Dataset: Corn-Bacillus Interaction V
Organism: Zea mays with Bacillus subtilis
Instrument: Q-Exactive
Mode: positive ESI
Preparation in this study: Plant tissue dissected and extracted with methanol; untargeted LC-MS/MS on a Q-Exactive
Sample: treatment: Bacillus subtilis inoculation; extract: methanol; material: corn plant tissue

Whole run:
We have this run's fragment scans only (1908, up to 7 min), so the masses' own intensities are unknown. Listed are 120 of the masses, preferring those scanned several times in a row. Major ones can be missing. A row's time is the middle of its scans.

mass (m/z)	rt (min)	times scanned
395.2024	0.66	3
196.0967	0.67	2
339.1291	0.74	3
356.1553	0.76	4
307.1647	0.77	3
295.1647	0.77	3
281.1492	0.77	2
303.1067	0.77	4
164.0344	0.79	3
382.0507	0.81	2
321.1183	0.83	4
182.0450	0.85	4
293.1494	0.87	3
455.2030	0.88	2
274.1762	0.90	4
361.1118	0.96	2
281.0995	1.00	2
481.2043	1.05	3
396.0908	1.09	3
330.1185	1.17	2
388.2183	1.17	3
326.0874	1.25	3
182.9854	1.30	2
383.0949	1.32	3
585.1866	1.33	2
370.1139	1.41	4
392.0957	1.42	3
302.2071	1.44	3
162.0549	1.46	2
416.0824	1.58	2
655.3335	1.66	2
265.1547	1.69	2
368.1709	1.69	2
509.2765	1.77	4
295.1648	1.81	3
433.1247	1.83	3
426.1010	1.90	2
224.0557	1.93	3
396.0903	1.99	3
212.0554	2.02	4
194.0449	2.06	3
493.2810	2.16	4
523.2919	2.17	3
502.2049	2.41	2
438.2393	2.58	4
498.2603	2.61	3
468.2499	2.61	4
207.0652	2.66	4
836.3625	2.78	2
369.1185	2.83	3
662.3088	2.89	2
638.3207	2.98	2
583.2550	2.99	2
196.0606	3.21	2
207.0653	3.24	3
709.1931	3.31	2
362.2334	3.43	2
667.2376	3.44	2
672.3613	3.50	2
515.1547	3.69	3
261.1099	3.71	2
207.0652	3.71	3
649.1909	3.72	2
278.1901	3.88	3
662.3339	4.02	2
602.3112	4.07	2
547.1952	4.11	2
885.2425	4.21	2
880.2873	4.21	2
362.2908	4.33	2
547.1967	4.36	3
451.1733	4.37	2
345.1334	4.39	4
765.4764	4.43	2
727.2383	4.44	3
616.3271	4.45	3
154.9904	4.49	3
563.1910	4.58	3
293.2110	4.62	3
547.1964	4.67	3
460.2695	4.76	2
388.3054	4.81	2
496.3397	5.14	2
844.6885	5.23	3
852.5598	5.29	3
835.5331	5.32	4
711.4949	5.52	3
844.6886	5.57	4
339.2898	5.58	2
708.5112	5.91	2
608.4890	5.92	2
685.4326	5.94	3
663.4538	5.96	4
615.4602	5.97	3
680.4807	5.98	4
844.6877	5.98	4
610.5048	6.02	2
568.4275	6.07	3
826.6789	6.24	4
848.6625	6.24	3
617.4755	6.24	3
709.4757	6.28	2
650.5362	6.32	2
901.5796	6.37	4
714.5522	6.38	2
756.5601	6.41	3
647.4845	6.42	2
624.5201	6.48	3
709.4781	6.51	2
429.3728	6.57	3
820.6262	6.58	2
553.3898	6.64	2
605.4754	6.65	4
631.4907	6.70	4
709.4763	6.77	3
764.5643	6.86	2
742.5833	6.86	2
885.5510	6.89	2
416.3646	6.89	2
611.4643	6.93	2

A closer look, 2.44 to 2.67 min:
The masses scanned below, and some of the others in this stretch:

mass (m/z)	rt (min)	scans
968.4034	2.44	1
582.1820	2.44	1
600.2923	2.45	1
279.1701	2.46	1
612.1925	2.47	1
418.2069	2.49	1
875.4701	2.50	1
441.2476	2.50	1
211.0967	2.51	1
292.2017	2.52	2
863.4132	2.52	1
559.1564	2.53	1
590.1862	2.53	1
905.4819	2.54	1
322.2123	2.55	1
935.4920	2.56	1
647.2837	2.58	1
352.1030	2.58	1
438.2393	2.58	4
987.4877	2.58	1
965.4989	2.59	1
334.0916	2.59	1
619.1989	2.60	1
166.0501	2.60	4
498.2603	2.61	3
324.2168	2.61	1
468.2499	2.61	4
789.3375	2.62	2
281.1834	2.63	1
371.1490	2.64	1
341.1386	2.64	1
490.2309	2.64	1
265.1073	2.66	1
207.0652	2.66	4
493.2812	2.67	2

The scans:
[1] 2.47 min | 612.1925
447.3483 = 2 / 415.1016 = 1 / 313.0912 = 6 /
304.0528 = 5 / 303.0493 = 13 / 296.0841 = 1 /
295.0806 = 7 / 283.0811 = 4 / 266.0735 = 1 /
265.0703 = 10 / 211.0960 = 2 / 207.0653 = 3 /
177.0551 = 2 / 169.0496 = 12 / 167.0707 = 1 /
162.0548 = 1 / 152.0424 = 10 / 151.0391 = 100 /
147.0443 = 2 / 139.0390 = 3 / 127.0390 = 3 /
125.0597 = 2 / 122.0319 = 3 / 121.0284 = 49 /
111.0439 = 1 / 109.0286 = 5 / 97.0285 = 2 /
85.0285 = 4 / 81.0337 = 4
Likely COc1cc2ccc1OC1OC(COC(=O)c3ccc(cc3)OC3OC(COC2=O)C(O)C(O)C3O)C(O)C(O)C1O or a close isomer (C27H30O15, [M+NH4]+). Estimated probability 0.72.
Peak assignments: 81.0337: C5H5O+; 109.0286: C6H5O2+; 121.0284: C7H5O2+; 151.0391: C8H7O3+; 169.0496: C8H9O4+; 265.0703: C13H13O6+; 295.0806: C14H15O7+; 303.0493: C15H11O7+; 313.0912: C14H17O8+

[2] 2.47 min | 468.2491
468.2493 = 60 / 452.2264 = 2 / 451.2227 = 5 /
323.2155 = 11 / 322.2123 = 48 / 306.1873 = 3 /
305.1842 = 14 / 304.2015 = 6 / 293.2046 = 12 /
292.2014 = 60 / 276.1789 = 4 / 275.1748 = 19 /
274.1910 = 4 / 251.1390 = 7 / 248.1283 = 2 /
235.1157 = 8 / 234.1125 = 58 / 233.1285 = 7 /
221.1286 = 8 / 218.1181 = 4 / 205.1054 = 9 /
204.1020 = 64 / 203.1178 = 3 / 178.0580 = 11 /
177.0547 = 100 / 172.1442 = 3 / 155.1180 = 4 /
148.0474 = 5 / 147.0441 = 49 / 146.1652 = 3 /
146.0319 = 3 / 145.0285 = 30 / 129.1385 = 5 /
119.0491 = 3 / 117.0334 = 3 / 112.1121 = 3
Tentatively COc1cc(C=CC(=O)NCCCCN(CCCN)C(=O)C=Cc2ccc(O)cc2)ccc1O or a related isomer (C26H33N3O5, [M+H]+). Estimated probability 0.53. Likely class: Cinnamic acids and derivatives.
Possible structures for C26H33N3O5 [M+H]+ (probability): 0.12 COc1cc(C=CC(=O)NCCCCN(CCCN)C(=O)C=Cc2ccc(O)cc2)ccc1O; 0.11 COc1cc(C=CC(=O)NCCCCNCCCNC(=O)C=Cc2ccc(O)cc2)ccc1O; 0.10 COc1cc(C=CC(=O)N(CCCCN)CCCNC(=O)C=Cc2ccc(O)cc2)ccc1O; 0.05 COc1cc(C=CC(=O)NCCCNCCCCNC(=O)C=Cc2ccc(O)cc2)ccc1O; 0.62 not listed
Peak assignments: 129.1385: C7H17N2+; 145.0285: C9H5O2+; 147.0441: C9H7O2+; 177.0547: C10H9O3+; 204.1020: C12H14NO2+; 218.1181: C13H16NO2+; 221.1286: C12H17N2O2+; 233.1285: C13H17N2O2+; 234.1125: C13H16NO3+; 251.1390: C13H19N2O3+; 275.1748: C16H23N2O2+; 292.2014: C16H26N3O2+; 304.2015: C17H26N3O2+; 322.2123: C17H28N3O3+; 451.2227: C26H31N2O5+; 468.2493: C26H34N3O5+ (precursor)

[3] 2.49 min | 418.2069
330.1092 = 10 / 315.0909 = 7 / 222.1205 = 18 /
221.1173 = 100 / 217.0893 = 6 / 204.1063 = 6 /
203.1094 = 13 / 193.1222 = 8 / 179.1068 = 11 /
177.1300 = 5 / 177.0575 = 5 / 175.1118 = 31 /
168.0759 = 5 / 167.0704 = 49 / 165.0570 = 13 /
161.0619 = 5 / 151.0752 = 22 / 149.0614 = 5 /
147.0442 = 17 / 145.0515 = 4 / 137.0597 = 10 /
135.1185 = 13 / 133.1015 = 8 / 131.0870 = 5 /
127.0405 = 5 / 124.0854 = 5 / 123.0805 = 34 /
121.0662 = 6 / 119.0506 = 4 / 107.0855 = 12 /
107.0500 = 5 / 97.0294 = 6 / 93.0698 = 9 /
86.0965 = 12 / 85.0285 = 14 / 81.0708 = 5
Ion C19H32NO9+, likely [M+NH4]+ of C19H28O9; structure open. Estimated probability 0.96.
Peak assignments: 81.0708: C6H9+; 85.0285: C4H5O2+; 93.0698: C7H9+; 97.0294: C5H5O2+; 107.0500: C7H7O+; 107.0855: C8H11+; 123.0805: C8H11O+; 133.1015: C10H13+; 137.0597: C8H9O2+; 147.0442: C9H7O2+; 151.0752: C9H11O2+; 165.0570: C12H7N+•; 167.0704: C9H11O3+; 175.1118: C12H15O+; 179.1068: C11H15O2+; 193.1222: C12H17O2+; 221.1173: C13H17O3+

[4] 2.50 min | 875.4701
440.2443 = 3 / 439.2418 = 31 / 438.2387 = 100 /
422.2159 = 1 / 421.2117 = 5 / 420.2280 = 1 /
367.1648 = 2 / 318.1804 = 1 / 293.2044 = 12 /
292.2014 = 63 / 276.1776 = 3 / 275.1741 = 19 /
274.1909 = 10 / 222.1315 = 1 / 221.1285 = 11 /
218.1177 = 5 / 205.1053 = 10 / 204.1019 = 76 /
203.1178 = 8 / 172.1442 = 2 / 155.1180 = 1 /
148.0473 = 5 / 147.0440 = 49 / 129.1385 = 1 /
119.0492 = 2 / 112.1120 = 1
Ion formula probably C50H63N6O8+. Estimated probability 0.67.
Peak assignments: 147.0440: C9H7O2+; 203.1178: C12H15N2O+; 204.1019: C12H14NO2+; 218.1177: C13H16NO2+; 221.1285: C12H17N2O2+; 274.1909: C16H24N3O+; 292.2014: C16H26N3O2+; 438.2387: C25H32N3O4+

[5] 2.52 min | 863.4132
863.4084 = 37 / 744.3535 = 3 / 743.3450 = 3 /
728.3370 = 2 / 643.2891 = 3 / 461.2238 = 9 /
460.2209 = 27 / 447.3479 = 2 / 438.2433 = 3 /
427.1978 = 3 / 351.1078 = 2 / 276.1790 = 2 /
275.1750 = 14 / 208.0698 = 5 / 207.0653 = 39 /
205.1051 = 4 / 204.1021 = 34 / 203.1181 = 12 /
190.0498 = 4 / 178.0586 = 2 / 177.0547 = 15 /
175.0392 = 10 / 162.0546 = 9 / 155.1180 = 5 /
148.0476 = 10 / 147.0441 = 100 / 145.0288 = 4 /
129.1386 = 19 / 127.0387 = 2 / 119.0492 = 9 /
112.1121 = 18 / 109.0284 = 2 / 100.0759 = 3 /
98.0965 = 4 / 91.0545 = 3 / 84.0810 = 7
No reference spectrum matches. No formula scored well. Fragments with one fitting formula: 155.1180 C8H15N2O+, 129.1386 C7H17N2+, 112.1121 C7H14N+, 84.0810 C5H10N+.

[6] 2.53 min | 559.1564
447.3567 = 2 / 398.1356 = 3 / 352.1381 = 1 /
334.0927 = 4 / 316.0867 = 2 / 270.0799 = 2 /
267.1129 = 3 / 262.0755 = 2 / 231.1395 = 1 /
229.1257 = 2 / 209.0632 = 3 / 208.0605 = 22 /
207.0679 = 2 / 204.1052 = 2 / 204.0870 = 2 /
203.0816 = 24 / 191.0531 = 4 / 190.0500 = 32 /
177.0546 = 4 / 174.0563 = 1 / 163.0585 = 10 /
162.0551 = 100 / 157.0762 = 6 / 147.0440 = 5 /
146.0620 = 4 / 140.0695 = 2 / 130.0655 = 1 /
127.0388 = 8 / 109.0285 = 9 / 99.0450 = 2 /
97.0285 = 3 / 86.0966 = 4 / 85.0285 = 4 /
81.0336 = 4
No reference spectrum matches. No formula scored well. Fragments with one fitting formula: 157.0762 C10H9N2+, 109.0285 C6H5O2+.

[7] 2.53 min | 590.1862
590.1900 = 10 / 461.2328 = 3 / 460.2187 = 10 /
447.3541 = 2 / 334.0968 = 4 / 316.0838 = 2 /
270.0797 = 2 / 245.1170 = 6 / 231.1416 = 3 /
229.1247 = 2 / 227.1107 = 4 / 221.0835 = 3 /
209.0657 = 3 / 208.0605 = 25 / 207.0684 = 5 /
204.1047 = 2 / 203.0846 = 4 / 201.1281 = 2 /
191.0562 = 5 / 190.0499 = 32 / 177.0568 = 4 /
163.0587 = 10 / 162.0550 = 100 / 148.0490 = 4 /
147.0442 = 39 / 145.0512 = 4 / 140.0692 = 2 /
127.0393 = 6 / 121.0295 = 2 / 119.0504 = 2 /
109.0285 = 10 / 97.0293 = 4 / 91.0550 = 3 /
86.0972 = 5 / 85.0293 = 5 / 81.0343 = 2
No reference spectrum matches. No formula scored well. Fragments with one fitting formula: 127.0393 C6H7O3+, 109.0285 C6H5O2+, 85.0293 C4H5O2+.

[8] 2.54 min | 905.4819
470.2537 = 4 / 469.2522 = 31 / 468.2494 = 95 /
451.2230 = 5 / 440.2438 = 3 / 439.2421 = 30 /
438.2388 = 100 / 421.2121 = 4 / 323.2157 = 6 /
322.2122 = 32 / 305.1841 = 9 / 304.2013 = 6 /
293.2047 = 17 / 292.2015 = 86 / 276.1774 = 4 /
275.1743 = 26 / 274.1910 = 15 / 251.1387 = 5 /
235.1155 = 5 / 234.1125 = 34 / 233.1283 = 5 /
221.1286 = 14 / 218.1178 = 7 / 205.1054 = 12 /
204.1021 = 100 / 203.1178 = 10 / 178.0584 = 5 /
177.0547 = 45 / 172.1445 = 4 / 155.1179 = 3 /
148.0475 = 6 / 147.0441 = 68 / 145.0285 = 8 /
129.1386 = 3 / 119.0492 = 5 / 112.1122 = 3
Ion formula probably C46H65N8O11+. This spectrum alone may not be enough to confirm it. Estimated probability 0.64.
Peak assignments: 119.0492: C8H7O+; 145.0285: C9H5O2+; 147.0441: C9H7O2+; 177.0547: C10H9O3+; 203.1178: C12H15N2O+; 204.1021: C12H14NO2+; 218.1178: C13H16NO2+; 221.1286: C12H17N2O2+; 233.1283: C13H17N2O2+; 234.1125: C13H16NO3+; 251.1387: C13H19N2O3+; 274.1910: C16H24N3O+; 292.2015: C16H26N3O2+; 304.2013: C17H26N3O2+; 305.1841: C13H21N8O+; 322.2122: C17H28N3O3+

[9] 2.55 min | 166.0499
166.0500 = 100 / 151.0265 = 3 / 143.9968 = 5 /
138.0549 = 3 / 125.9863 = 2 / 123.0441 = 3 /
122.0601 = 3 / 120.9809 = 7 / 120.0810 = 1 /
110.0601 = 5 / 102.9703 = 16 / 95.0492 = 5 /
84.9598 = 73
Likely calcium adduct ion: CaC2H12N3O3+. Estimated probability 0.59.

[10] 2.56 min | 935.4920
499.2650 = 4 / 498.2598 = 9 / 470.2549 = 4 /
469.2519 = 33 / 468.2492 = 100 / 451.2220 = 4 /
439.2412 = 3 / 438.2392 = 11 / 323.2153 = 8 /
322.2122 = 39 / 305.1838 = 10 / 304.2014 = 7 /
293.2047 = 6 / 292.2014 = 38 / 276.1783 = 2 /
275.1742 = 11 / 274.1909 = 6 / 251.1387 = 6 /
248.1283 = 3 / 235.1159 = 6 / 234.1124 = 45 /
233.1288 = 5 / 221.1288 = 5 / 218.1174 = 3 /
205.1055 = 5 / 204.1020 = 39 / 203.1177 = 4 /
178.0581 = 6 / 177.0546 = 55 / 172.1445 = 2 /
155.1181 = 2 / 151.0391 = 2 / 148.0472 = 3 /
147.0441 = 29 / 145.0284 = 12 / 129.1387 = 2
Elutes with scan 2, and the two masses fit one molecule, C26H33N3O5, as [M+H]+ there and [2M+H]+ here. Tentatively COc1cc(C=CC(=O)NCCCCN(CCCN)C(=O)C=Cc2ccc(O)cc2)ccc1O or a related isomer (C26H33N3O5, [2M+H]+). This ion alone may not settle the call. Estimated probability 0.52.
Peak assignments: 145.0284: C9H5O2+; 147.0441: C9H7O2+; 177.0546: C10H9O3+; 203.1177: C12H15N2O+; 204.1020: C12H14NO2+; 221.1288: C12H17N2O2+; 233.1288: C13H17N2O2+; 234.1124: C13H16NO3+; 251.1387: C13H19N2O3+; 274.1909: C16H24N3O+; 292.2014: C16H26N3O2+; 304.2014: C17H26N3O2+; 322.2122: C17H28N3O3+; 438.2392: C25H32N3O4+; 468.2492: C26H34N3O5+; 498.2598: C27H36N3O6+

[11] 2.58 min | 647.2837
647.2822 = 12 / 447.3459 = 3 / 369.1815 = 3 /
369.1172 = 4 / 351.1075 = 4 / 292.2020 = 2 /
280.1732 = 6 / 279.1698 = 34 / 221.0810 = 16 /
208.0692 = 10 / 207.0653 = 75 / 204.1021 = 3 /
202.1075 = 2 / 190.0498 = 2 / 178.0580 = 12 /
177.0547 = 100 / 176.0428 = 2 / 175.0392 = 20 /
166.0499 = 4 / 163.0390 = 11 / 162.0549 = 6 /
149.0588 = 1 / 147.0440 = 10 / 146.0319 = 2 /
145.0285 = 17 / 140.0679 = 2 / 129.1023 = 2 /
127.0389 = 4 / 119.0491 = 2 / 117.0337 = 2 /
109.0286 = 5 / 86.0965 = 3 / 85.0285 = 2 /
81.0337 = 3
Ion C32H43N2O12+, likely [M+H]+ of C32H42N2O12; structure open. Estimated probability 0.78.
Peak assignments: 109.0286: C6H5O2+; 127.0389: C6H7O3+; 145.0285: C9H5O2+; 147.0440: C9H7O2+; 162.0549: C9H8NO2+; 163.0390: C9H7O3+; 166.0499: C8H8NO3+; 175.0392: C10H7O3+; 177.0547: C10H9O3+; 207.0653: C11H11O4+; 221.0810: C12H13O4+; 279.1698: C15H23N2O3+; 351.1075: C17H19O8+; 647.2822: C32H43N2O12+ (precursor)

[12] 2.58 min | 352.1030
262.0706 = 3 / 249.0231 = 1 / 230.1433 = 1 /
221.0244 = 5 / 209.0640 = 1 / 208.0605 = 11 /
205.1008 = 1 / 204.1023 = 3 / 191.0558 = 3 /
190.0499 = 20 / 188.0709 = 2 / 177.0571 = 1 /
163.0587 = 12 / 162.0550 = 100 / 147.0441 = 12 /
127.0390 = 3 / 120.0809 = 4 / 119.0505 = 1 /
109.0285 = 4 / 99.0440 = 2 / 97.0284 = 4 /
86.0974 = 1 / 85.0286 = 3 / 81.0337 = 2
The ion is C16H18NO8+. A better scan would help confirm this. Estimated probability 0.92.
Peak assignments: 109.0285: C6H5O2+; 120.0809: C8H10N+; 147.0441: C9H7O2+; 162.0550: C9H8NO2+; 190.0499: C10H8NO3+; 208.0605: C10H10NO4+

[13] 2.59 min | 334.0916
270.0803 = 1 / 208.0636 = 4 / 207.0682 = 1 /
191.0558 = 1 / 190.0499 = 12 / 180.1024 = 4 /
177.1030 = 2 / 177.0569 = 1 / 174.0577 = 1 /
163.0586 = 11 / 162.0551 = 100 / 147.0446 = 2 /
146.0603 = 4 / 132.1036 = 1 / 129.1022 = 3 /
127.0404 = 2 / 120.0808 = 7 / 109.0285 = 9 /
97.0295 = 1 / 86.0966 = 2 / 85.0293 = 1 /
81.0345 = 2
Ion formula probably C16H16NO7+. Estimated probability 0.64.
Peak assignments: 109.0285: C6H5O2+; 120.0808: C8H10N+; 146.0603: C9H8NO+; 162.0551: C9H8NO2+; 190.0499: C10H8NO3+

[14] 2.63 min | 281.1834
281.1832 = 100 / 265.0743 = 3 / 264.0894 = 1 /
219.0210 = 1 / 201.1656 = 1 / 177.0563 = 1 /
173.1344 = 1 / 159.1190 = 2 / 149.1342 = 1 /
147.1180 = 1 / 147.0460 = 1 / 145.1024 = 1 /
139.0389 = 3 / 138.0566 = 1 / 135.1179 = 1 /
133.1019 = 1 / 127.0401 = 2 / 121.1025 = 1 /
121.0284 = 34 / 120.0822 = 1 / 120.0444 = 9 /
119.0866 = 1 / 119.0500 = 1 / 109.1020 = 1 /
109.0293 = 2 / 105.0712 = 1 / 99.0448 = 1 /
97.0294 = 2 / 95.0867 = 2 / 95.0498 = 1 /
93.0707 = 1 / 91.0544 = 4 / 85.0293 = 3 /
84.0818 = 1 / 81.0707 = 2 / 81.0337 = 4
Likely Leu-leu-ome, COC(=O)C(CC(C)C)NC(=O)C(N)CC(C)C or a close isomer (C13H26N2O3, [M+Na]+). This ion alone may not settle the call. Estimated probability 0.72.
Peak assignments: 81.0337: C5H5O+; 81.0707: C6H9+; 85.0293: C4H5O2+; 91.0544: C7H7+; 97.0294: C5H5O2+; 109.0293: C6H5O2+; 120.0444: C7H6NO+; 121.0284: C7H5O2+; 133.1019: C10H13+; 139.0389: C7H7O3+; 281.1832: C13H26N2NaO3+ (precursor)

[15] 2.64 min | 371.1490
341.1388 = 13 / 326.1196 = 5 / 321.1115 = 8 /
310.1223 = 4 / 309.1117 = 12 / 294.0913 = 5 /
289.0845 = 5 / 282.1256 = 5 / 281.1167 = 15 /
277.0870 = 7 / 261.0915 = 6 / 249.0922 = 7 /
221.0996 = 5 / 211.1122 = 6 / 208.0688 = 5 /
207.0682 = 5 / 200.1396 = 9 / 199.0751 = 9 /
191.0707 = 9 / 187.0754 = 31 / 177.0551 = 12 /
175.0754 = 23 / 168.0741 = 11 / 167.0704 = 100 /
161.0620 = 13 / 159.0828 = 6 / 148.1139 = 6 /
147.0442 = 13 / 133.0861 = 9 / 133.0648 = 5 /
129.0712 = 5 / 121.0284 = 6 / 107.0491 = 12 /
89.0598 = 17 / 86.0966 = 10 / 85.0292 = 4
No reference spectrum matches. No formula scored well. Losses from the precursor: CH2O to 341.1388. Fragments with one fitting formula: 133.0861 C6H13O3+, 89.0598 C4H9O2+, 86.0966 C5H12N+.

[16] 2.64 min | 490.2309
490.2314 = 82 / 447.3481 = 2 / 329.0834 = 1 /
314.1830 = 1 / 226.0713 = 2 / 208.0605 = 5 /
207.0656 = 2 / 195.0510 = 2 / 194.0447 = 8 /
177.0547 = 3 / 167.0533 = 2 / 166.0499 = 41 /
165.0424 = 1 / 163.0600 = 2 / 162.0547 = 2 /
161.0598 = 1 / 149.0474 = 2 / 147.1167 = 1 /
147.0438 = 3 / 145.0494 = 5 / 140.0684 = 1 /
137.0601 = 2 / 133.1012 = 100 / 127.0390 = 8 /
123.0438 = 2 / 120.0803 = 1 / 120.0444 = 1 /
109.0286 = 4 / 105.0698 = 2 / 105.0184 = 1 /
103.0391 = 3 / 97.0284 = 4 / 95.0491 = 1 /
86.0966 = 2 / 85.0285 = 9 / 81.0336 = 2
Comes out with scan 2, and together they fit one molecule, C26H33N3O5, as [M+H]+ there and [M+Na]+ here. So this ion is probably C26H33N3NaO5+.
Possible structures for C26H33N3O5 [M+Na]+ (probability): 0.06 COc1cc(C=CC(=O)N(CCCCN)CCCNC(=O)C=Cc2ccc(O)cc2)ccc1O; 0.04 COc1cc(C=CC(=O)N(CCCN)CCCCNC(=O)C=Cc2ccc(O)cc2)ccc1O; 0.03 COc1cc(C=CC(=O)N(CCCCNCCCN)C(=O)C=Cc2ccc(O)cc2)ccc1O (in silico); 0.03 COc1cc(C=CC(=O)NCCCCN(CCCN)C(=O)C=Cc2ccc(O)cc2)ccc1O; 0.03 COc1cc(C=CC(=O)NCCCN(CCCCN)C(=O)C=Cc2ccc(O)cc2)ccc1O; 0.81 not listed
Peak assignments: 85.0285: C4H5O2+; 109.0286: C6H5O2+; 127.0390: C6H7O3+; 133.1012: C10H13+; 145.0494: C6H9O4+; 166.0499: C8H8NO3+; 194.0447: C9H8NO4+; 208.0605: C10H10NO4+; 490.2314: C26H33N3NaO5+ (precursor)

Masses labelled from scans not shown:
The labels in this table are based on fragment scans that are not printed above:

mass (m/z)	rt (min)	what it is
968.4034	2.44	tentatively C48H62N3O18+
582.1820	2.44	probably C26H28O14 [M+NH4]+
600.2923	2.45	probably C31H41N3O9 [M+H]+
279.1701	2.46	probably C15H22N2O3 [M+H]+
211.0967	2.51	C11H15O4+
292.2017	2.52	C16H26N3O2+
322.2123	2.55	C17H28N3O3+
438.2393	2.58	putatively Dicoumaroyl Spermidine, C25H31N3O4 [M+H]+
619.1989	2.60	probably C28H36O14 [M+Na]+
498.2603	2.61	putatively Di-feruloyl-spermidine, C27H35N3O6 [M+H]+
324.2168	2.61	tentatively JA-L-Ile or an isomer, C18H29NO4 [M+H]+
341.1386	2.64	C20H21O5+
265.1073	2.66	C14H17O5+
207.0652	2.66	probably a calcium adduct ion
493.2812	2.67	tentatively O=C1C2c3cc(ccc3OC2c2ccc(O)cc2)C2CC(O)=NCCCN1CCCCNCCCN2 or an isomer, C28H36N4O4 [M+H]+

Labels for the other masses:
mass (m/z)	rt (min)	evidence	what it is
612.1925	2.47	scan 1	likely COc1cc2ccc1OC1OC(COC(=O)c3ccc(cc3)OC3OC(COC2=O)C(O)C(O)C3O)C(O)C(O)C1O or an isomer, C27H30O15 [M+NH4]+
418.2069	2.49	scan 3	probably C19H28O9 [M+NH4]+
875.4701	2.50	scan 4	tentatively C50H63N6O8+
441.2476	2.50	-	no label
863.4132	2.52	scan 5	no label
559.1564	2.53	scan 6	no label
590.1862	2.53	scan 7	no label
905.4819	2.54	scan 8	tentatively C46H65N8O11+
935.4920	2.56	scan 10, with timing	probably [2M+H]+ of the molecule that gives 468.2499 (C26H33N3O5)
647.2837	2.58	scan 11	probably C32H42N2O12 [M+H]+
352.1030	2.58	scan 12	probably C16H18NO8+
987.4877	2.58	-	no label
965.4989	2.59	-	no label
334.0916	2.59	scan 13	tentatively C16H16NO7+
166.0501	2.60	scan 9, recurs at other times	probably a calcium adduct ion (perhaps background, or a peak's tail)
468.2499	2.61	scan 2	tentatively COc1cc(C=CC(=O)NCCCCN(CCCN)C(=O)C=Cc2ccc(O)cc2)ccc1O or an isomer, C26H33N3O5 [M+H]+
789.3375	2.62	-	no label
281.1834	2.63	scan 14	likely Leu-leu-ome or an isomer, C13H26N2O3 [M+Na]+
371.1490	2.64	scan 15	no label
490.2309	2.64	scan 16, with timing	probably [M+Na]+ of the molecule that gives 468.2499 (C26H33N3O5)

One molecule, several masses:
- At 2.61 min, 3 masses probably come from one molecule, tentatively COc1cc(C=CC(=O)NCCCCN(CCCN)C(=O)C=Cc2ccc(O)cc2)ccc1O or an isomer (C26H33N3O5): 468.2499 [M+H]+, 490.2309 [M+Na]+ and 935.4920 [2M+H]+.